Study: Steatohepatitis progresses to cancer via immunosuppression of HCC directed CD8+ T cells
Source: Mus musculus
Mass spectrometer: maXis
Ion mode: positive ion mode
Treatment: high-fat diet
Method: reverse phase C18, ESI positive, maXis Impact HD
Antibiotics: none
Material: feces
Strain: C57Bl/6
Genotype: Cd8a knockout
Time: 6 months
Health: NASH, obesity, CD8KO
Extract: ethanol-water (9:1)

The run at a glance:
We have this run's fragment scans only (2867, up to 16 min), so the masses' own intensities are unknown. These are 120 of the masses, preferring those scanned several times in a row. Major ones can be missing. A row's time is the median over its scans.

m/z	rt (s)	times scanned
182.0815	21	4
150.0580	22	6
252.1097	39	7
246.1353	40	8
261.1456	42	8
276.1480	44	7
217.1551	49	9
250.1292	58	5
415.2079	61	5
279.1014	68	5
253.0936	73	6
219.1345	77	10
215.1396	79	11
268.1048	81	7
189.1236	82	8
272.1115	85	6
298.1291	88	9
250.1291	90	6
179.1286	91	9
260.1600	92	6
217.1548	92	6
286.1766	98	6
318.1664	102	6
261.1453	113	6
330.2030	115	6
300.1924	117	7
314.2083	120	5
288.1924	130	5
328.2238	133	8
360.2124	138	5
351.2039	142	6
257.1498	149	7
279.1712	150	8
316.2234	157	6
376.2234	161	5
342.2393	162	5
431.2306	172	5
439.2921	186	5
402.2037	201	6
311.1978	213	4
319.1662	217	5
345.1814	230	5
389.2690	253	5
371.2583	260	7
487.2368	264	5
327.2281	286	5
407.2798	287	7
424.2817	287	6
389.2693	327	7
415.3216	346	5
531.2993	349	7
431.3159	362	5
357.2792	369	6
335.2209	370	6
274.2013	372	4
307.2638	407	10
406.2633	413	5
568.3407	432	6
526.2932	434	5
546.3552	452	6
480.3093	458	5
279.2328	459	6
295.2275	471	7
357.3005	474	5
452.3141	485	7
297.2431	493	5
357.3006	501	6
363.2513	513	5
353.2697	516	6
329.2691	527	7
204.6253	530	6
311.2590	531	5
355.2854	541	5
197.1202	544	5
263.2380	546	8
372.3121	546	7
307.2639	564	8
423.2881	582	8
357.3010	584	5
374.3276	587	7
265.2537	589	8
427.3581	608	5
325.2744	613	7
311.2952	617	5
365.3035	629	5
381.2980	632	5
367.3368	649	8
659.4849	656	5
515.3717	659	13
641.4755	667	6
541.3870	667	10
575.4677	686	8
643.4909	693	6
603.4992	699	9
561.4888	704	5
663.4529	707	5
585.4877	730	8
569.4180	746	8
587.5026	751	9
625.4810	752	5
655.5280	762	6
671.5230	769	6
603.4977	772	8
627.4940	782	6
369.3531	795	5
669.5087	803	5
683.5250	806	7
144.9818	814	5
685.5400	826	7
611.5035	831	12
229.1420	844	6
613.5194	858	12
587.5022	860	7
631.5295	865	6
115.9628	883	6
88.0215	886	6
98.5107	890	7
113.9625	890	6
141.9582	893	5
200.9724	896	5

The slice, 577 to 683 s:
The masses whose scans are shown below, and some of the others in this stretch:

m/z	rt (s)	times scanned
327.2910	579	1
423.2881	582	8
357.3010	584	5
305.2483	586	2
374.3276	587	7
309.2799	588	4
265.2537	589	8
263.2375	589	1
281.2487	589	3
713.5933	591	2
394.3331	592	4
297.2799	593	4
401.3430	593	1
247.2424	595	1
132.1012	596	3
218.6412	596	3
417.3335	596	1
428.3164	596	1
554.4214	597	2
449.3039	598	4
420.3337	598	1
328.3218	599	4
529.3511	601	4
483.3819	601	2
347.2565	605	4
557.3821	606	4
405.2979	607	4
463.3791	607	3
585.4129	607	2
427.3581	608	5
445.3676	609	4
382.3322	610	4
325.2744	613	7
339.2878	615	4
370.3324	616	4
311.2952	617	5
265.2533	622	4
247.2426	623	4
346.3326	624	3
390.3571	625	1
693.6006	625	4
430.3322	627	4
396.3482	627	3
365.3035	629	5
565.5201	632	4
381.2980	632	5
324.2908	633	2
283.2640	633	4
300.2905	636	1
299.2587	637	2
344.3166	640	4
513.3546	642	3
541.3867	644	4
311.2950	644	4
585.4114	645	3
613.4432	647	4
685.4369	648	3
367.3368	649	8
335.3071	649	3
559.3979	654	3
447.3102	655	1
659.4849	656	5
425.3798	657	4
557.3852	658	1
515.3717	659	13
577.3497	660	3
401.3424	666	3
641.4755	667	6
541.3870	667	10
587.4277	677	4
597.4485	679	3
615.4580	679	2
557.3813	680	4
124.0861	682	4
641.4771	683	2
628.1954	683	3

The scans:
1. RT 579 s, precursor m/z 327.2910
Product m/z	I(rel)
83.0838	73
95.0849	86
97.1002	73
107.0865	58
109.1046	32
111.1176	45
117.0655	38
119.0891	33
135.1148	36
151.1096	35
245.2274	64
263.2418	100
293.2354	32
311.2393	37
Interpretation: Ion formula probably C20H39O3+. Much of the strong signal is not assigned to this ion.

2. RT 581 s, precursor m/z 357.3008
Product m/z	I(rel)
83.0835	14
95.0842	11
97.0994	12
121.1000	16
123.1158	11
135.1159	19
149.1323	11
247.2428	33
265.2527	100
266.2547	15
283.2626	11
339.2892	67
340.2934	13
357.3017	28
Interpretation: Lipid MG 18:1 (C21H40O4, [M+H]+), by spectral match.
Peak formulas, by exact mass:
95.0842 C7H11+
121.1000 C9H13+
123.1158 C9H15+
135.1159 C10H15+
149.1323 C11H17+
265.2527 C18H33O+ (loss of C3H8O3)
283.2626 C18H35O2+ (loss of C3H6O2)
339.2892 C21H39O3+ (loss of H2O)
357.3017 C21H41O4+ (precursor)

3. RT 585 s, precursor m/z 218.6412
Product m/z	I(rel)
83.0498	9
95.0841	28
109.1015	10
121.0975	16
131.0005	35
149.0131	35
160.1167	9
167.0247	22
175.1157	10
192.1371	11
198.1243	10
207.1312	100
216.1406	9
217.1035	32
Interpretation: No confident formula. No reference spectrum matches.

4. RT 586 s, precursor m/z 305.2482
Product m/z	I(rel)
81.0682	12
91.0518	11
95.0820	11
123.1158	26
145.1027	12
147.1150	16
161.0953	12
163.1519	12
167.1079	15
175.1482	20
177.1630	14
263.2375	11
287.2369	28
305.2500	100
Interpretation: Losses from the precursor: H2O to 287.2369. Tentative formulas, best first: C20H33O2+ 0.81. Top candidate: [M+H]+ of C20H32O2. If C20H33O2+: peaks explained: 287.2369 C20H31O+, 177.1630 C13H21+, 175.1482 C13H19+, 161.0953 C11H13O+, 123.1158 C9H15+. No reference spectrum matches.

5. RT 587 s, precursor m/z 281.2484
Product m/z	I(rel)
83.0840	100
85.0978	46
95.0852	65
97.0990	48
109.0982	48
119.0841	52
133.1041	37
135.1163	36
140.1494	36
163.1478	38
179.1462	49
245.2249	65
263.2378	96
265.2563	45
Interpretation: Composition C18H33O2+; not identified further. Much of the strong signal is not assigned to this ion.

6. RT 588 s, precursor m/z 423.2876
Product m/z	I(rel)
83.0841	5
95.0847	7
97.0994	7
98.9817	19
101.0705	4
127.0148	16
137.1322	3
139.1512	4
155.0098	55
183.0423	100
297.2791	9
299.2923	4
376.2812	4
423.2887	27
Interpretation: Ion formula probably C21H44O6P+. This scan alone may not settle the call.

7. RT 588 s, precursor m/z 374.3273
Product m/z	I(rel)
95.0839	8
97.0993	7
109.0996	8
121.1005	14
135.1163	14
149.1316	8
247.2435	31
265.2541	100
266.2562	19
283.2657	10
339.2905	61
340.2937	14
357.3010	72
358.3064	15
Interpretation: Appears at about the same time as scan 2, and the two masses fit one molecule, C21H40O4, as [M+H]+ there and [M+NH4]+ here. That would make the ion C21H44NO4+.

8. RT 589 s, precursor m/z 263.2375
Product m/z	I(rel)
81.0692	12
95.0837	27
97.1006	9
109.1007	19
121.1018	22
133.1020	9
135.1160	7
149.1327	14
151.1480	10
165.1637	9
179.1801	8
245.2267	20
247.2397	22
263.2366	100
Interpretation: Composition C18H31O+; not identified further.

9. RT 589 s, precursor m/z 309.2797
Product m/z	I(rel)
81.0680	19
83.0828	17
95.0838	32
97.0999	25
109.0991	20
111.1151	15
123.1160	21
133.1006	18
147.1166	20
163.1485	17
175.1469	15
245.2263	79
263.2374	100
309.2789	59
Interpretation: Composition C20H37O2+; not identified further.

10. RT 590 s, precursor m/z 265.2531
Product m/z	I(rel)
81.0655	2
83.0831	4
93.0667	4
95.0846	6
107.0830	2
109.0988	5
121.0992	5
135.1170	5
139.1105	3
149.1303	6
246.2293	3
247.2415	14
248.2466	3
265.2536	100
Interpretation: Losses from the precursor: H2O to 247.2415. Small ions: 135.1170 C10H15+, 95.0846 C7H11+. No confident formula. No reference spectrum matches.

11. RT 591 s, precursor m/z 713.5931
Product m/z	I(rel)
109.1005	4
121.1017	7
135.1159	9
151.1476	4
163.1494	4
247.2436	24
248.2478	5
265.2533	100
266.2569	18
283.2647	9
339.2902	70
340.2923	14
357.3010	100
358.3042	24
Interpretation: Composition C42H81O8+; not identified further. Another ion of the same compound would help confirm this.

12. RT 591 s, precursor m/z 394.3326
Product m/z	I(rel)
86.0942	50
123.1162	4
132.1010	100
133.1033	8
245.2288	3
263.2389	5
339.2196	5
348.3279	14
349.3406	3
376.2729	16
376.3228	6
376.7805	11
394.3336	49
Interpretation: Tentatively the lipid FA 18:2 amide of leucine (C24H43NO3, [M+H]+). This scan alone may not settle the call.
Peak formulas, by exact mass:
132.1010 C6H14NO2+
394.3336 C24H44NO3+ (precursor)

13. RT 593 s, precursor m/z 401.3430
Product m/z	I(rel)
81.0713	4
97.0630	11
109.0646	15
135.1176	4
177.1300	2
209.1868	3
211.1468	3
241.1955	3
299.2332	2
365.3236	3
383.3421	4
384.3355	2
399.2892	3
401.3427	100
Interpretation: Small ions: 109.0646 C7H9O+. No confident formula. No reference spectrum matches.

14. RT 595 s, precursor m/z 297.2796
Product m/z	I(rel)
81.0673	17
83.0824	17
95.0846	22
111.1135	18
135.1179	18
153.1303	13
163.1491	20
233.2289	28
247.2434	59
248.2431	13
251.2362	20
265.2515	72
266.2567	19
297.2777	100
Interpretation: Composition C19H37O2+; not identified further.

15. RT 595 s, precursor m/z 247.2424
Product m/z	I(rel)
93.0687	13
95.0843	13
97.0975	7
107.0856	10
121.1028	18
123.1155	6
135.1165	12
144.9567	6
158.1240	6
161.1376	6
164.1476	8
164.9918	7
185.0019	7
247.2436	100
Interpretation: Small ions: 135.1165 C10H15+, 123.1155 C9H15+, 107.0856 C8H11+, 95.0843 C7H11+, 93.0687 C7H9+. No confident formula. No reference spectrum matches.

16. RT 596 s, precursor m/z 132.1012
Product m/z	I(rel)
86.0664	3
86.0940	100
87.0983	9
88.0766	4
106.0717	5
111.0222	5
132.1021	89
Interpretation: Ion formula probably C6H14NO2+. This scan alone may not settle the call.

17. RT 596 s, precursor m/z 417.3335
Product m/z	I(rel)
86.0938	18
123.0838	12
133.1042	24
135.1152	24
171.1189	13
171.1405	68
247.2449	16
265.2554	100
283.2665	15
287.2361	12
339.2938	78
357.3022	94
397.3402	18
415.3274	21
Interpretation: No confident formula. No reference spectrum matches.

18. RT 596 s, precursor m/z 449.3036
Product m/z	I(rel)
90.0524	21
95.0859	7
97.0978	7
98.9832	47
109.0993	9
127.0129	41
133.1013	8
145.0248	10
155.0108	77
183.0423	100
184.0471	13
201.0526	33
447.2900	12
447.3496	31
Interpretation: Ion formula probably C23H46O6P+. This scan alone may not settle the call.

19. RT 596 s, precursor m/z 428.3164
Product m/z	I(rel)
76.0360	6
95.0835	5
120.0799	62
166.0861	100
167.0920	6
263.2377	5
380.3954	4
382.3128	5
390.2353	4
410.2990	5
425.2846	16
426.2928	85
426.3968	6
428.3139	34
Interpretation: Tentatively the lipid FA 18:2 amide of phenylalanine (C27H41NO3, [M+H]+). This scan alone may not settle the call.
Peak formulas, by exact mass:
120.0799 C8H10N+
166.0861 C9H12NO2+
428.3139 C27H42NO3+ (precursor)

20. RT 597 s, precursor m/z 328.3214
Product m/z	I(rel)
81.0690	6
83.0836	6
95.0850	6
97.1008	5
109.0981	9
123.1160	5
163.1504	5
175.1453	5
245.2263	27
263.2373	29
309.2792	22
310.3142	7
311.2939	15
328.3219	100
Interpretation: Losses from the precursor: NH3 to 311.2939. Tentative formulas, best first: C20H42NO2+ 0.75. Top candidate: [M+H]+ of C20H41NO2. If C20H42NO2+: peaks explained: 311.2939 C20H39O2+, 123.1160 C9H15+, 97.1008 C7H13+, 95.0850 C7H11+, 81.0690 C6H9+. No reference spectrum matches.

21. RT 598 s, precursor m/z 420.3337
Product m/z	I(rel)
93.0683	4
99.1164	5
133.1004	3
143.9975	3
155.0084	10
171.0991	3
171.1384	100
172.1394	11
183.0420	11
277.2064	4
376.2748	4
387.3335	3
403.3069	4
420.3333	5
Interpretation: Ion formula probably C22H46NO6+. This scan alone may not settle the call.

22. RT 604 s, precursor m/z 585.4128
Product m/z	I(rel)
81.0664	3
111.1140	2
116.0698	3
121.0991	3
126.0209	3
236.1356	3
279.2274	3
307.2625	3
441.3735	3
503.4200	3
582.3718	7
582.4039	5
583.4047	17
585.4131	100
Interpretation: Small ions: 116.0698 C5H10NO2+. No confident formula. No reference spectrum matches.

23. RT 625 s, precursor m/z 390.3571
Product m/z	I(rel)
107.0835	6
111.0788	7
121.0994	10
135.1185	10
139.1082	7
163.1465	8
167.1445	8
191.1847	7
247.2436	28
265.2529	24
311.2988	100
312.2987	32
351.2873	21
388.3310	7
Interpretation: Ion formula probably C22H48NO4+. Much of the strong signal is not assigned to this ion.

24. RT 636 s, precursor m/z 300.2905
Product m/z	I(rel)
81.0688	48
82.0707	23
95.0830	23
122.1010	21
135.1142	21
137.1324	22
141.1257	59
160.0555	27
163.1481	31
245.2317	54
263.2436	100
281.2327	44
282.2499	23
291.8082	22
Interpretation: Composition C18H38NO2+; not identified further.

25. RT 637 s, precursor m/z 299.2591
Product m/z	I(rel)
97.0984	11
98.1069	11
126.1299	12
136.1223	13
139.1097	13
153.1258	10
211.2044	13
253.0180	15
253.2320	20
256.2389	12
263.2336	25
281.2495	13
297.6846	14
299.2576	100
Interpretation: Ion formula probably C18H35O3+.

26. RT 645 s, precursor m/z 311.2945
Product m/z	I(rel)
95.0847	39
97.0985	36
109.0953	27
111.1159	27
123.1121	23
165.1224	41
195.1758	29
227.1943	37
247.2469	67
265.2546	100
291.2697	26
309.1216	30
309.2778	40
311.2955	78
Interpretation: Small ions: 111.1159 C8H15+, 95.0847 C7H11+. No confident formula. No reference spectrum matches.

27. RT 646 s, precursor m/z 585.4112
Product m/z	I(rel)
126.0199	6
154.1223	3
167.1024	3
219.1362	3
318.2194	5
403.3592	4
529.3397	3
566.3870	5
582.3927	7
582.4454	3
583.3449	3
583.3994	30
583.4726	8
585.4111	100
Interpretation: Small ions: 154.1223 C9H16NO+. No confident formula. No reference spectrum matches.

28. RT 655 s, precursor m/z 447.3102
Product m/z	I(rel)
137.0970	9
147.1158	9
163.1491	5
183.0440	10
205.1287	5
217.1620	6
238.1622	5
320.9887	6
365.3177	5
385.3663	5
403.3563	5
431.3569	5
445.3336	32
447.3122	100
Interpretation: Small ions: 147.1158 C11H15+. No confident formula. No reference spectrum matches.

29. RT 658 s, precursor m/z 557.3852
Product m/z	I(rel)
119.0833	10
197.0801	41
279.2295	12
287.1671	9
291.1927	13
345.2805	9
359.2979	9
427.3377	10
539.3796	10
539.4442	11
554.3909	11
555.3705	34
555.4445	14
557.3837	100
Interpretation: Ion formula probably C34H53O6+.

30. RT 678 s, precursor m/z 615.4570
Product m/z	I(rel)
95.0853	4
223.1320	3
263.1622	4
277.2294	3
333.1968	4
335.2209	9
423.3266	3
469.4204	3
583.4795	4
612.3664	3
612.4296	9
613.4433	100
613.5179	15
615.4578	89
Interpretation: Ion formula probably C36H64NaO6+. This scan alone may not settle the call.

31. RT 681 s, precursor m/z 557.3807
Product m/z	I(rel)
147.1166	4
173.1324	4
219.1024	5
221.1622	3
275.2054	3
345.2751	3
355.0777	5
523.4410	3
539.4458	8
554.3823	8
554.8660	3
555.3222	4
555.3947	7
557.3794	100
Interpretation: Small ions: 173.1324 C13H17+, 147.1166 C11H15+. No confident formula. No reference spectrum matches.

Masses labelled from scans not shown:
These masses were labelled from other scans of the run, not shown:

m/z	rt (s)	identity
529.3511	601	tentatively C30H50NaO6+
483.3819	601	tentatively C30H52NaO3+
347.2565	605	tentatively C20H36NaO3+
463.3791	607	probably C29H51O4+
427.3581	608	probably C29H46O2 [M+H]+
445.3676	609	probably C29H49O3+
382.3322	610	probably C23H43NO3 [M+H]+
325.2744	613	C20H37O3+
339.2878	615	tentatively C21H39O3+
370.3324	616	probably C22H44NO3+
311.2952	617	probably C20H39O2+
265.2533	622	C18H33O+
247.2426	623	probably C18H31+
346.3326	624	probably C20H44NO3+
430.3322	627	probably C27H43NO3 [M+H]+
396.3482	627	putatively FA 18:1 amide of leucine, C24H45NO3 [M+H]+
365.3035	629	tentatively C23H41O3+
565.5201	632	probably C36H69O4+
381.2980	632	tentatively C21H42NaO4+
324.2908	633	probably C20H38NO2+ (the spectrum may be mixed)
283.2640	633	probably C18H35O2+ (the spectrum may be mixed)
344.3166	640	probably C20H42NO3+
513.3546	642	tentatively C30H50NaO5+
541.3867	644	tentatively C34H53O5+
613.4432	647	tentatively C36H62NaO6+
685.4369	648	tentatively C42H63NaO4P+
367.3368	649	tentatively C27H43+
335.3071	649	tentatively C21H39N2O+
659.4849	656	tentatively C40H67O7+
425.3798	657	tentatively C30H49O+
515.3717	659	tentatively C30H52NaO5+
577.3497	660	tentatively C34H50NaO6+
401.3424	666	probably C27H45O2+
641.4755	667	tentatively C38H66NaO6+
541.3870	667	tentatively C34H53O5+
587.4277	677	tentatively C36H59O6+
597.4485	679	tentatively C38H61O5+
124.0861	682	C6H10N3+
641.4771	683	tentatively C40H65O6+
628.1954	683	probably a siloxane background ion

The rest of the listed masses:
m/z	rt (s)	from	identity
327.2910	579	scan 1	tentatively C20H39O3+ (the spectrum may be mixed)
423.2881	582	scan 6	tentatively C21H44O6P+
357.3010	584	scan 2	putatively MG 18:1, C21H40O4 [M+H]+
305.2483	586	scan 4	unlabelled
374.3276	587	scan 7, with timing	probably [M+NH4]+ of the molecule that gives 357.3010 (putatively MG 18:1)
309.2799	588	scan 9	probably C20H37O2+
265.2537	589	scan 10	unlabelled
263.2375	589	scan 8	probably C18H31O+
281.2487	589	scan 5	probably C18H33O2+ (the spectrum may be mixed)
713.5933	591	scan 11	probably C42H81O8+
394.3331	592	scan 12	tentatively FA 18:2 amide of leucine, C24H43NO3 [M+H]+
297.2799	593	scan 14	probably C19H37O2+
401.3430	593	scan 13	unlabelled
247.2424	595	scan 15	unlabelled
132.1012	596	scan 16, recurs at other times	tentatively C6H14NO2+ (perhaps background, or a peak's tail)
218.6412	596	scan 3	unlabelled
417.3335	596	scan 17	unlabelled
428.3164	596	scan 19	tentatively FA 18:2 amide of phenylalanine, C27H41NO3 [M+H]+
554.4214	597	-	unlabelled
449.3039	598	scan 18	tentatively C23H46O6P+
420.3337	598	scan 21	tentatively C22H46NO6+
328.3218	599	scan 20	unlabelled
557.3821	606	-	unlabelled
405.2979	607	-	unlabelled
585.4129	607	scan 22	unlabelled
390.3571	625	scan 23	tentatively C22H48NO4+ (the spectrum may be mixed)
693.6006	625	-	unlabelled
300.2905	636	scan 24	probably C18H38NO2+
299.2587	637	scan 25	tentatively C18H35O3+
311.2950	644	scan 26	unlabelled
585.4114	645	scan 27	unlabelled
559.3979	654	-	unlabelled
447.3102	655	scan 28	unlabelled
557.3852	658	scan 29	tentatively C34H53O6+
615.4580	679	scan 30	tentatively C36H64NaO6+
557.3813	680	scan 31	unlabelled

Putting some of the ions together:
- At 584 s, 2 masses probably come from one molecule, putatively MG 18:1 (C21H40O4): 357.3010 [M+H]+ and 374.3276 [M+NH4]+.